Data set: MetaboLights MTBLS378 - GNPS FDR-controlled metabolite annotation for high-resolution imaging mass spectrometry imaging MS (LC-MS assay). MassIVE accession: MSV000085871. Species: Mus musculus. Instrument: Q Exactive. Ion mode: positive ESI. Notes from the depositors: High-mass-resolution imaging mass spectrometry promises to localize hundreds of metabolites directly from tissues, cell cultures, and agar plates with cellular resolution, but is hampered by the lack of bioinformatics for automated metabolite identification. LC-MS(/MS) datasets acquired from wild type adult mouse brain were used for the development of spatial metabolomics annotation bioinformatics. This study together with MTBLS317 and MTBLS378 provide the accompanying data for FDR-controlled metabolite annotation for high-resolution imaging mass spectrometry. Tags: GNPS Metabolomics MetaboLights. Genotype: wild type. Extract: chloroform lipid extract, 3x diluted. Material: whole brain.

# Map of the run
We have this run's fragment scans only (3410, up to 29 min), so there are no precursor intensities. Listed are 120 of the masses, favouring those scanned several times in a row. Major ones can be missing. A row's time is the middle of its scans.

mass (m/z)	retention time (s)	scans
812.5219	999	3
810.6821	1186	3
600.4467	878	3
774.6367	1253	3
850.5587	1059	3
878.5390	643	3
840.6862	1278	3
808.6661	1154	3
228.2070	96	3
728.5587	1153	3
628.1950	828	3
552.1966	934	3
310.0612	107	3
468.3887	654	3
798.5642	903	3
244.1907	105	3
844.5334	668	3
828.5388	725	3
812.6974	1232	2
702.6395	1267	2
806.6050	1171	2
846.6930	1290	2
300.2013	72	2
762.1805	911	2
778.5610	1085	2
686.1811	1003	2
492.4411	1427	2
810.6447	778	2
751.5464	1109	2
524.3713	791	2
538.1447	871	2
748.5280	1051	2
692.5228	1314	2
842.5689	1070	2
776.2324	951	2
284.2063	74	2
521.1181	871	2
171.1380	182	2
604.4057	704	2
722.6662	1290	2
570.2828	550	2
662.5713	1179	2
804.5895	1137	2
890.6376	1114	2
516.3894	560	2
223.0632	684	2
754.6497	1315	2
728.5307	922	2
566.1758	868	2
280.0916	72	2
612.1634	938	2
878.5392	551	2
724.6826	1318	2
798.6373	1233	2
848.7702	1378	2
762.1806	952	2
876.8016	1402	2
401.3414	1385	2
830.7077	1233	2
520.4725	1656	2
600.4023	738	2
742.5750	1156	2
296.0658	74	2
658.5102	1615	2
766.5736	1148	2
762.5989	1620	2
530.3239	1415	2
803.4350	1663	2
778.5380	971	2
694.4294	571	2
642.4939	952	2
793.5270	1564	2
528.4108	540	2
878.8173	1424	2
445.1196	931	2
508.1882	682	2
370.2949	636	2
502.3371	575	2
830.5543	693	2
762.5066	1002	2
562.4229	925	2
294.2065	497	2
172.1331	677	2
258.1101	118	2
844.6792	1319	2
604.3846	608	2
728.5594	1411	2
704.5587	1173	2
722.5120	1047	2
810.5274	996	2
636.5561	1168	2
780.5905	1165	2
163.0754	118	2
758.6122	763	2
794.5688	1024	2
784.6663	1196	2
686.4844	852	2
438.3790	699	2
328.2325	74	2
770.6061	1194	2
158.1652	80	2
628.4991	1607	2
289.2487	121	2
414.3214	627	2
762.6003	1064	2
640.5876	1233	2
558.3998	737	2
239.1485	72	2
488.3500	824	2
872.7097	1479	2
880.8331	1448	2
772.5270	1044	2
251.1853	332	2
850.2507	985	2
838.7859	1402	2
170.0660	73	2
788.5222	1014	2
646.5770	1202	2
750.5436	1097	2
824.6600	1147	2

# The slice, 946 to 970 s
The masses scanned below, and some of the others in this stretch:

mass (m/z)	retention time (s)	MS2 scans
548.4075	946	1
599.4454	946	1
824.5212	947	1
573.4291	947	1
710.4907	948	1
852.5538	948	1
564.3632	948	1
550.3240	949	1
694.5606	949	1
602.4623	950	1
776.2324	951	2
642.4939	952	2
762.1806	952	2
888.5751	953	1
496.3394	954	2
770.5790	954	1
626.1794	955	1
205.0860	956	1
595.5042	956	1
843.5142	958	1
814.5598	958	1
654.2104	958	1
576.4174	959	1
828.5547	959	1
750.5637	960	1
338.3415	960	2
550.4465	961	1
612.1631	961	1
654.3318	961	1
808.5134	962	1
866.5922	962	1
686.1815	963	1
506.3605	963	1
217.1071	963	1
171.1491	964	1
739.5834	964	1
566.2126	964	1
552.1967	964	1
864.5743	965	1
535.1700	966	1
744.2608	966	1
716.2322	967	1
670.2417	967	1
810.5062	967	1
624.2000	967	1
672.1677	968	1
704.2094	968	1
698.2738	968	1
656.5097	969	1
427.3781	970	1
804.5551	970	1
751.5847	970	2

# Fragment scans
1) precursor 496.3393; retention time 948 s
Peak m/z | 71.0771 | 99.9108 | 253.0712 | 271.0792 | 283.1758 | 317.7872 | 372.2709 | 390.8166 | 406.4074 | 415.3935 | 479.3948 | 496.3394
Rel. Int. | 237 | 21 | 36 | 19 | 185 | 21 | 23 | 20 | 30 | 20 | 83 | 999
Composition C24H51NO7P+; not identified further. A better scan would help confirm this.

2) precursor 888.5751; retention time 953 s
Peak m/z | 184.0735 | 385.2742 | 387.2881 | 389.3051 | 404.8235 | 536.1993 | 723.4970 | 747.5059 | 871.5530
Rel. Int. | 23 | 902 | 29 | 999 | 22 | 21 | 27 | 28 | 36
Best ion formula, uncertain: C50H83NO10P+.
Peak formulas, by exact mass: 389.3051 C25H41O3+

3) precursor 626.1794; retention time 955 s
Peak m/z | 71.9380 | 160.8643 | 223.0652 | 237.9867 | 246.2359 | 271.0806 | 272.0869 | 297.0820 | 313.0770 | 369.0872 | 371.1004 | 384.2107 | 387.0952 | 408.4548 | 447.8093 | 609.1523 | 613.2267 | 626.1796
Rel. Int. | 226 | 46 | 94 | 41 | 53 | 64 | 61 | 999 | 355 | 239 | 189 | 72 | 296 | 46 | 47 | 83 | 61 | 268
Reads as siloxane background ion. A better scan would help confirm this. Confidence 0.93.

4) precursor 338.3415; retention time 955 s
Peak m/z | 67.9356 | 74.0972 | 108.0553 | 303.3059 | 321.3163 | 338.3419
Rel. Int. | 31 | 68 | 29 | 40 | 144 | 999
Likely formula C22H43NO ([M+H]+, ion C22H44NO+). Confidence 0.70.
Peak formulas, by exact mass: 74.0972 C4H12N+ | 303.3059 C22H39+ | 321.3163 C22H41O+ | 338.3419 C22H44NO+ precursor

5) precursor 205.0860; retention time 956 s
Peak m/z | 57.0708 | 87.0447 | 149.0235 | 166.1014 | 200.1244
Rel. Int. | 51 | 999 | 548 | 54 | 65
Likely Monobutyl phthalate, CCCCOC(=O)c1ccccc1C(=O)O (C12H14O4, [M+H-H2O]+). Confidence 0.80.
Ranked candidates for C12H14O4 [M+H-H2O]+: 0.80 Monobutyl phthalate, CCCCOC(=O)c1ccccc1C(=O)O | 0.20 something else
Peak formulas, by exact mass: 57.0708 C4H9+ (*CCCC) | 87.0447 C4H7O2+ | 149.0235 C8H5O3+ (*C(=O)c1ccccc1C(=O)O)

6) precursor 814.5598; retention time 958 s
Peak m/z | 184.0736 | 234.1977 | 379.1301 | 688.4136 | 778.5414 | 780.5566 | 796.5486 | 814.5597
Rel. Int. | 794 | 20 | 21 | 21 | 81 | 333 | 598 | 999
Best ion formula, uncertain: C44H81NO10P+. Confidence 0.83. Class: Glycerophospholipids.
Peak formulas, by exact mass: 184.0736 C5H15NO4P+ | 778.5414 C44H77NO8P+ | 796.5486 C44H79NO9P+ | 814.5597 C44H81NO10P+ precursor

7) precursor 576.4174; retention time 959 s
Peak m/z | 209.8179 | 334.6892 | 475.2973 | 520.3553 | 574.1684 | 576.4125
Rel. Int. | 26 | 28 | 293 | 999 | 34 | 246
Neutral losses: C4H8 to 520.3553. Ranked ion formulas (unconfirmed): C41H54NO+, score 0.10. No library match.

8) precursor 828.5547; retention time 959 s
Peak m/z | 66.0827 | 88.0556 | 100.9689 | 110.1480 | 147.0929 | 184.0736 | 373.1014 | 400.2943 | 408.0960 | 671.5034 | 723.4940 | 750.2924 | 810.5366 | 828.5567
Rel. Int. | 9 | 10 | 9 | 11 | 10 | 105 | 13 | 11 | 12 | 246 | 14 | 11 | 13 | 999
Likely formula C48H78NO8P ([M+H]+, ion C48H79NO8P+). Confidence 0.79.
Peak formulas, by exact mass: 184.0736 C5H15NO4P+ | 828.5567 C48H79NO8P+ precursor

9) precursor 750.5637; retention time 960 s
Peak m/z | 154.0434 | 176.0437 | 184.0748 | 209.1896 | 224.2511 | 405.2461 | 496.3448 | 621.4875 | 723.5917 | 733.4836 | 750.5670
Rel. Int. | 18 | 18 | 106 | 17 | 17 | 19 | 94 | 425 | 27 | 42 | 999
Composition C40H81NO9P+; not identified further. Confidence 0.90. Class: Glycerophospholipids. A better scan would help confirm this.
Peak formulas, by exact mass: 209.1896 C14H25O+ | 621.4875 C34H70O7P+ | 750.5670 C40H81NO9P+ precursor

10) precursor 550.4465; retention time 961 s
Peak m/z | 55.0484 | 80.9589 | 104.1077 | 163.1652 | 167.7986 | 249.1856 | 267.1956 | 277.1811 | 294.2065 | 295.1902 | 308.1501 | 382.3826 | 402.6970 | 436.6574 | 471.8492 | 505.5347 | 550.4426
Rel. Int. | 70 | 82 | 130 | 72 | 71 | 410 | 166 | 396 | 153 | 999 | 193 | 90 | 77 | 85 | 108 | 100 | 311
By mass alone: 104.1077 C5H14NO+. Ranked ion formulas (unconfirmed): C33H60NO5+, score 0.44. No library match.

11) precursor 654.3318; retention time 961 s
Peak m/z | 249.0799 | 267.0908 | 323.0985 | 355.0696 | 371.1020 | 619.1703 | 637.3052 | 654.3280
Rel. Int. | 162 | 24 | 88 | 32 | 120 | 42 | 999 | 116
Neutral losses: NH3 to 637.3052. No formula scored well. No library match.

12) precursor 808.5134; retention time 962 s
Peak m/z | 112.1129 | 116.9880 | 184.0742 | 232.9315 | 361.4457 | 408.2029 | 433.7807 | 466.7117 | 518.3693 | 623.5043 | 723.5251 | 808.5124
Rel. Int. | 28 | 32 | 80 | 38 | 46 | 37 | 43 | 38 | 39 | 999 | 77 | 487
Fragments are those of a phosphatidylserine. Mass fits PS 38:6, C44H74NO10P, as [M+H]+.

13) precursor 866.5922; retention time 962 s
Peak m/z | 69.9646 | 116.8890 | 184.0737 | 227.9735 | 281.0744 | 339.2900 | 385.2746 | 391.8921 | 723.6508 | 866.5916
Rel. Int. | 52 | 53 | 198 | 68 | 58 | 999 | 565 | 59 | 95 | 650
Likely formula C48H84NO10P ([M+H]+, ion C48H85NO10P+). Confidence 0.82.
Peak formulas, by exact mass: 184.0737 C5H15NO4P+ | 339.2900 C21H39O3+ | 866.5916 C48H85NO10P+ precursor

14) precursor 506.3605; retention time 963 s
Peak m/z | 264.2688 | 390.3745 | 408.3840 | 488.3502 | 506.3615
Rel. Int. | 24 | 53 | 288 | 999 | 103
Likely formula C26H52NO6P ([M+H]+, ion C26H53NO6P+). Confidence 0.84. Class: Sphingolipids.
Peak formulas, by exact mass: 408.3840 C26H50NO2+ | 488.3502 C26H51NO5P+ | 506.3615 C26H53NO6P+ precursor

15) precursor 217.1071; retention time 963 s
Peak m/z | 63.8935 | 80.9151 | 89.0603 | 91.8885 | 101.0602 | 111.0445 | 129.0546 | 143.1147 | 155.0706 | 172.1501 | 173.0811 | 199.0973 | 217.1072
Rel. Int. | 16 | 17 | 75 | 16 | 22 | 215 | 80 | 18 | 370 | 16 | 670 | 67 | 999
Tentatively Lactone G (AA-DEG), O=C1CCCCC(=O)OCCOCCO1 or a related isomer (C10H16O5, [M+H]+). Confidence 0.64.
Ranked candidates: 0.32 Lactone G (AA-DEG), O=C1CCCCC(=O)OCCOCCO1 as [M+H]+ | 0.07 bis(2-hydroxyethyl) hexanedioate, O=C(CCCCC(=O)OCCO)OCCO as [M+H-H2O]+ | 0.06 6-[2-(2-hydroxyethoxy)ethoxy]-6-oxohexanoic acid, O=C(O)CCCCC(=O)OCCOCCO as [M+H-H2O]+ | 0.55 something else
Peak formulas, by exact mass: 89.0603 C4H9O2+ | 111.0445 C6H7O2+ | 129.0546 C6H9O3+ | 155.0706 C8H11O3+ | 173.0811 C8H13O4+ | 199.0973 C10H15O4+ | 217.1072 C10H17O5+ precursor

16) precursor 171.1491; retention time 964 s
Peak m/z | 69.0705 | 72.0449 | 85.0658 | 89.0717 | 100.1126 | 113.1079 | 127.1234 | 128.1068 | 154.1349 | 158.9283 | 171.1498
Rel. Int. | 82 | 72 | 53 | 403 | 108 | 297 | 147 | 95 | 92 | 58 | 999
Likely formula C9H18N2O ([M+H]+, ion C9H19N2O+). Confidence 0.86.
Peak formulas, by exact mass: 69.0705 C5H9+ | 72.0449 C3H6NO+ | 85.0658 C5H9O+ | 89.0717 C3H9N2O+ | 100.1126 C6H14N+ | 113.1079 C6H13N2+ | 127.1234 C7H15N2+ | 128.1068 C7H14NO+ | 171.1498 C9H19N2O+ precursor

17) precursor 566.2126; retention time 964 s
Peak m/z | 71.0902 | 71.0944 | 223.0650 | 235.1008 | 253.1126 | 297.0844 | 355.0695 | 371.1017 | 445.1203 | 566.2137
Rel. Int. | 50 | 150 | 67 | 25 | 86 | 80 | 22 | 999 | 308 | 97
Reads as siloxane background ion. A better scan would help confirm this. Confidence 0.93.

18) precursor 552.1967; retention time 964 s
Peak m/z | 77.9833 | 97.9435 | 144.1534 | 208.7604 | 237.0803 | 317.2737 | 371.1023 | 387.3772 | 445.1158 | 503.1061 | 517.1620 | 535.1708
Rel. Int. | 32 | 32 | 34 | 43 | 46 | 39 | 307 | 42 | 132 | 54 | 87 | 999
Reads as siloxane background ion. A better scan would help confirm this. Confidence 0.93.

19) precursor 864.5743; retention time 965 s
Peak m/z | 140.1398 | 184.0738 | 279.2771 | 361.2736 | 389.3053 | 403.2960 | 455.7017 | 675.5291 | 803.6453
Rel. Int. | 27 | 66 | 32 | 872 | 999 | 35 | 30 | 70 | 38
Likely the lipid PS 40:3 (C46H84NO10P, [M+Na]+). This ion alone may not settle the call. Confidence 0.84.

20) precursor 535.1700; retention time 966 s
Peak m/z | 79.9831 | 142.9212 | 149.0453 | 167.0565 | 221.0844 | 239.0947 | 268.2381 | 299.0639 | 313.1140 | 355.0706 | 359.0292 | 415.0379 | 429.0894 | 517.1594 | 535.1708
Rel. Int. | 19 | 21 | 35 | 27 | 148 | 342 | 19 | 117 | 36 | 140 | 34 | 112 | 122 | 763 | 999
Neutral losses: H2O to 517.1594. Ranked ion formulas (unconfirmed): C19H35O15S+, score 0.59; C28H32BrN4O2+, score 0.20. Top candidate: [M+H]+ of C19H34O15S. If C19H35O15S+: fragment formulas: 517.1594 C19H33O14S+, 359.0292 C10H15O12S+, 313.1140 C11H21O10+, 299.0639 C9H15O11+, 239.0947 C9H19O5S+, 221.0844 C9H17O4S+, 149.0453 C5H9O5+. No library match.

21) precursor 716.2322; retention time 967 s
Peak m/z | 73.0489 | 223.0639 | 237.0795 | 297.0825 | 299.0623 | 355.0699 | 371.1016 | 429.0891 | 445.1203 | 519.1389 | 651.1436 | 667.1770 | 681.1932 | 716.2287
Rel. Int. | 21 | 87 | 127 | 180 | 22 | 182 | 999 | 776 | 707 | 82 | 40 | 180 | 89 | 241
Reads as siloxane background ion. Confidence 0.95.

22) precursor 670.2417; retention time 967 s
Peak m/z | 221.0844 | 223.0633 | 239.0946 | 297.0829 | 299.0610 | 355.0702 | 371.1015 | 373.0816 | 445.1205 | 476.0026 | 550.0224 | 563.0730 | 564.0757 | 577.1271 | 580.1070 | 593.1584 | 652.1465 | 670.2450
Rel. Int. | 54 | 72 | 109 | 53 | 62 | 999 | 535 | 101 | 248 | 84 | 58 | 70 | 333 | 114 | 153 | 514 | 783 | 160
Reads as siloxane background ion. A better scan would help confirm this. Confidence 0.93.

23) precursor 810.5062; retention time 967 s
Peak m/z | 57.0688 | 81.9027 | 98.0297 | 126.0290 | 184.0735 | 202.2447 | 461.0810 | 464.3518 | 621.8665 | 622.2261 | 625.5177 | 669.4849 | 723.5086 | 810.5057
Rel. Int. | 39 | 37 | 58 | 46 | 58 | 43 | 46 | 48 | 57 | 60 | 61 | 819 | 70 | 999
Best ion formula, uncertain: C45H74NNaO8P+.

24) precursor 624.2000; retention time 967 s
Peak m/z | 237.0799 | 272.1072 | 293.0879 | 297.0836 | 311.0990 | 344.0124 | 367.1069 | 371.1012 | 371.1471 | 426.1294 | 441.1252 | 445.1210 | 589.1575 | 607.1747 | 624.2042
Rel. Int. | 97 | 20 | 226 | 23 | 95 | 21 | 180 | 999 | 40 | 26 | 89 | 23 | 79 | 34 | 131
Reads as siloxane background ion. A better scan would help confirm this. Confidence 0.93.

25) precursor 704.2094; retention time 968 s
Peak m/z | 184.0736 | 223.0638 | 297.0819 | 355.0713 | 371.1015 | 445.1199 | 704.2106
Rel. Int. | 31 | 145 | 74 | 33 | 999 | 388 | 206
Reads as siloxane background ion. A better scan would help confirm this. Confidence 0.93.

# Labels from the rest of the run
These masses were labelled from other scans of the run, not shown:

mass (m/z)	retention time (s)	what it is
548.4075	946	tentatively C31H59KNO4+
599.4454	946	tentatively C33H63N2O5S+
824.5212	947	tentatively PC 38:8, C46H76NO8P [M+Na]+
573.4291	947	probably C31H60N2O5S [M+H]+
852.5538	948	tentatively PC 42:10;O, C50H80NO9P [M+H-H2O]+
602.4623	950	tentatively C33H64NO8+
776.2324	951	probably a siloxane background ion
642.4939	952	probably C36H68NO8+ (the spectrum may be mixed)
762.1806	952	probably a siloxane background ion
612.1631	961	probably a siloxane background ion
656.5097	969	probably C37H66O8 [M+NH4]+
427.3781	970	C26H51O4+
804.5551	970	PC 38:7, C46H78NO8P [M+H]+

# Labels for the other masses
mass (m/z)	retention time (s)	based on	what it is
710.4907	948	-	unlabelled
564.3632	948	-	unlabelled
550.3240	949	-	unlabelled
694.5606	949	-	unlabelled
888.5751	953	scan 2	tentatively C50H83NO10P+
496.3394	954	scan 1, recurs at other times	probably C24H51NO7P+ (perhaps background, or a peak's tail)
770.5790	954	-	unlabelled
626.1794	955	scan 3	probably a siloxane background ion
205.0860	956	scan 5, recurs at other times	likely Monobutyl phthalate, C12H14O4 [M+H-H2O]+, usually a lab contaminant (perhaps background, or a peak's tail)
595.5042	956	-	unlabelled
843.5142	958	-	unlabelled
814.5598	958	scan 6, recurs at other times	tentatively C44H81NO10P+ (perhaps background, or a peak's tail)
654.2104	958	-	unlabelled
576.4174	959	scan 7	unlabelled
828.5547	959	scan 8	probably C48H78NO8P [M+H]+
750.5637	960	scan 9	probably C40H81NO9P+
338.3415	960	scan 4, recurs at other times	probably C22H43NO [M+H]+ (perhaps background, or a peak's tail)
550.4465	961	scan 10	unlabelled
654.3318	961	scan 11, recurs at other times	unlabelled (perhaps background, or a peak's tail)
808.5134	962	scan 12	PS 38:6, C44H74NO10P [M+H]+
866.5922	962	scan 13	probably C48H84NO10P [M+H]+
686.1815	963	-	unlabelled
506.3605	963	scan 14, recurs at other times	probably C26H52NO6P [M+H]+ (perhaps background, or a peak's tail)
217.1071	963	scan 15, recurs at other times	tentatively Lactone G (AA-DEG) or an isomer, C10H16O5 [M+H]+, usually a lab contaminant (perhaps background, or a peak's tail)
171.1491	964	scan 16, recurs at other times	probably C9H18N2O [M+H]+ (perhaps background, or a peak's tail)
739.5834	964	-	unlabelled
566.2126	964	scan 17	probably a siloxane background ion
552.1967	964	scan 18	probably a siloxane background ion
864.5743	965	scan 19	likely PS 40:3, C46H84NO10P [M+Na]+
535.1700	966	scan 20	unlabelled
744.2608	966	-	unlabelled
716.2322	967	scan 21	probably a siloxane background ion
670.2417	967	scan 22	probably a siloxane background ion
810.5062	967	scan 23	tentatively C45H74NNaO8P+
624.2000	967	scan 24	probably a siloxane background ion
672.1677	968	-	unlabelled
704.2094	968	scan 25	probably a siloxane background ion
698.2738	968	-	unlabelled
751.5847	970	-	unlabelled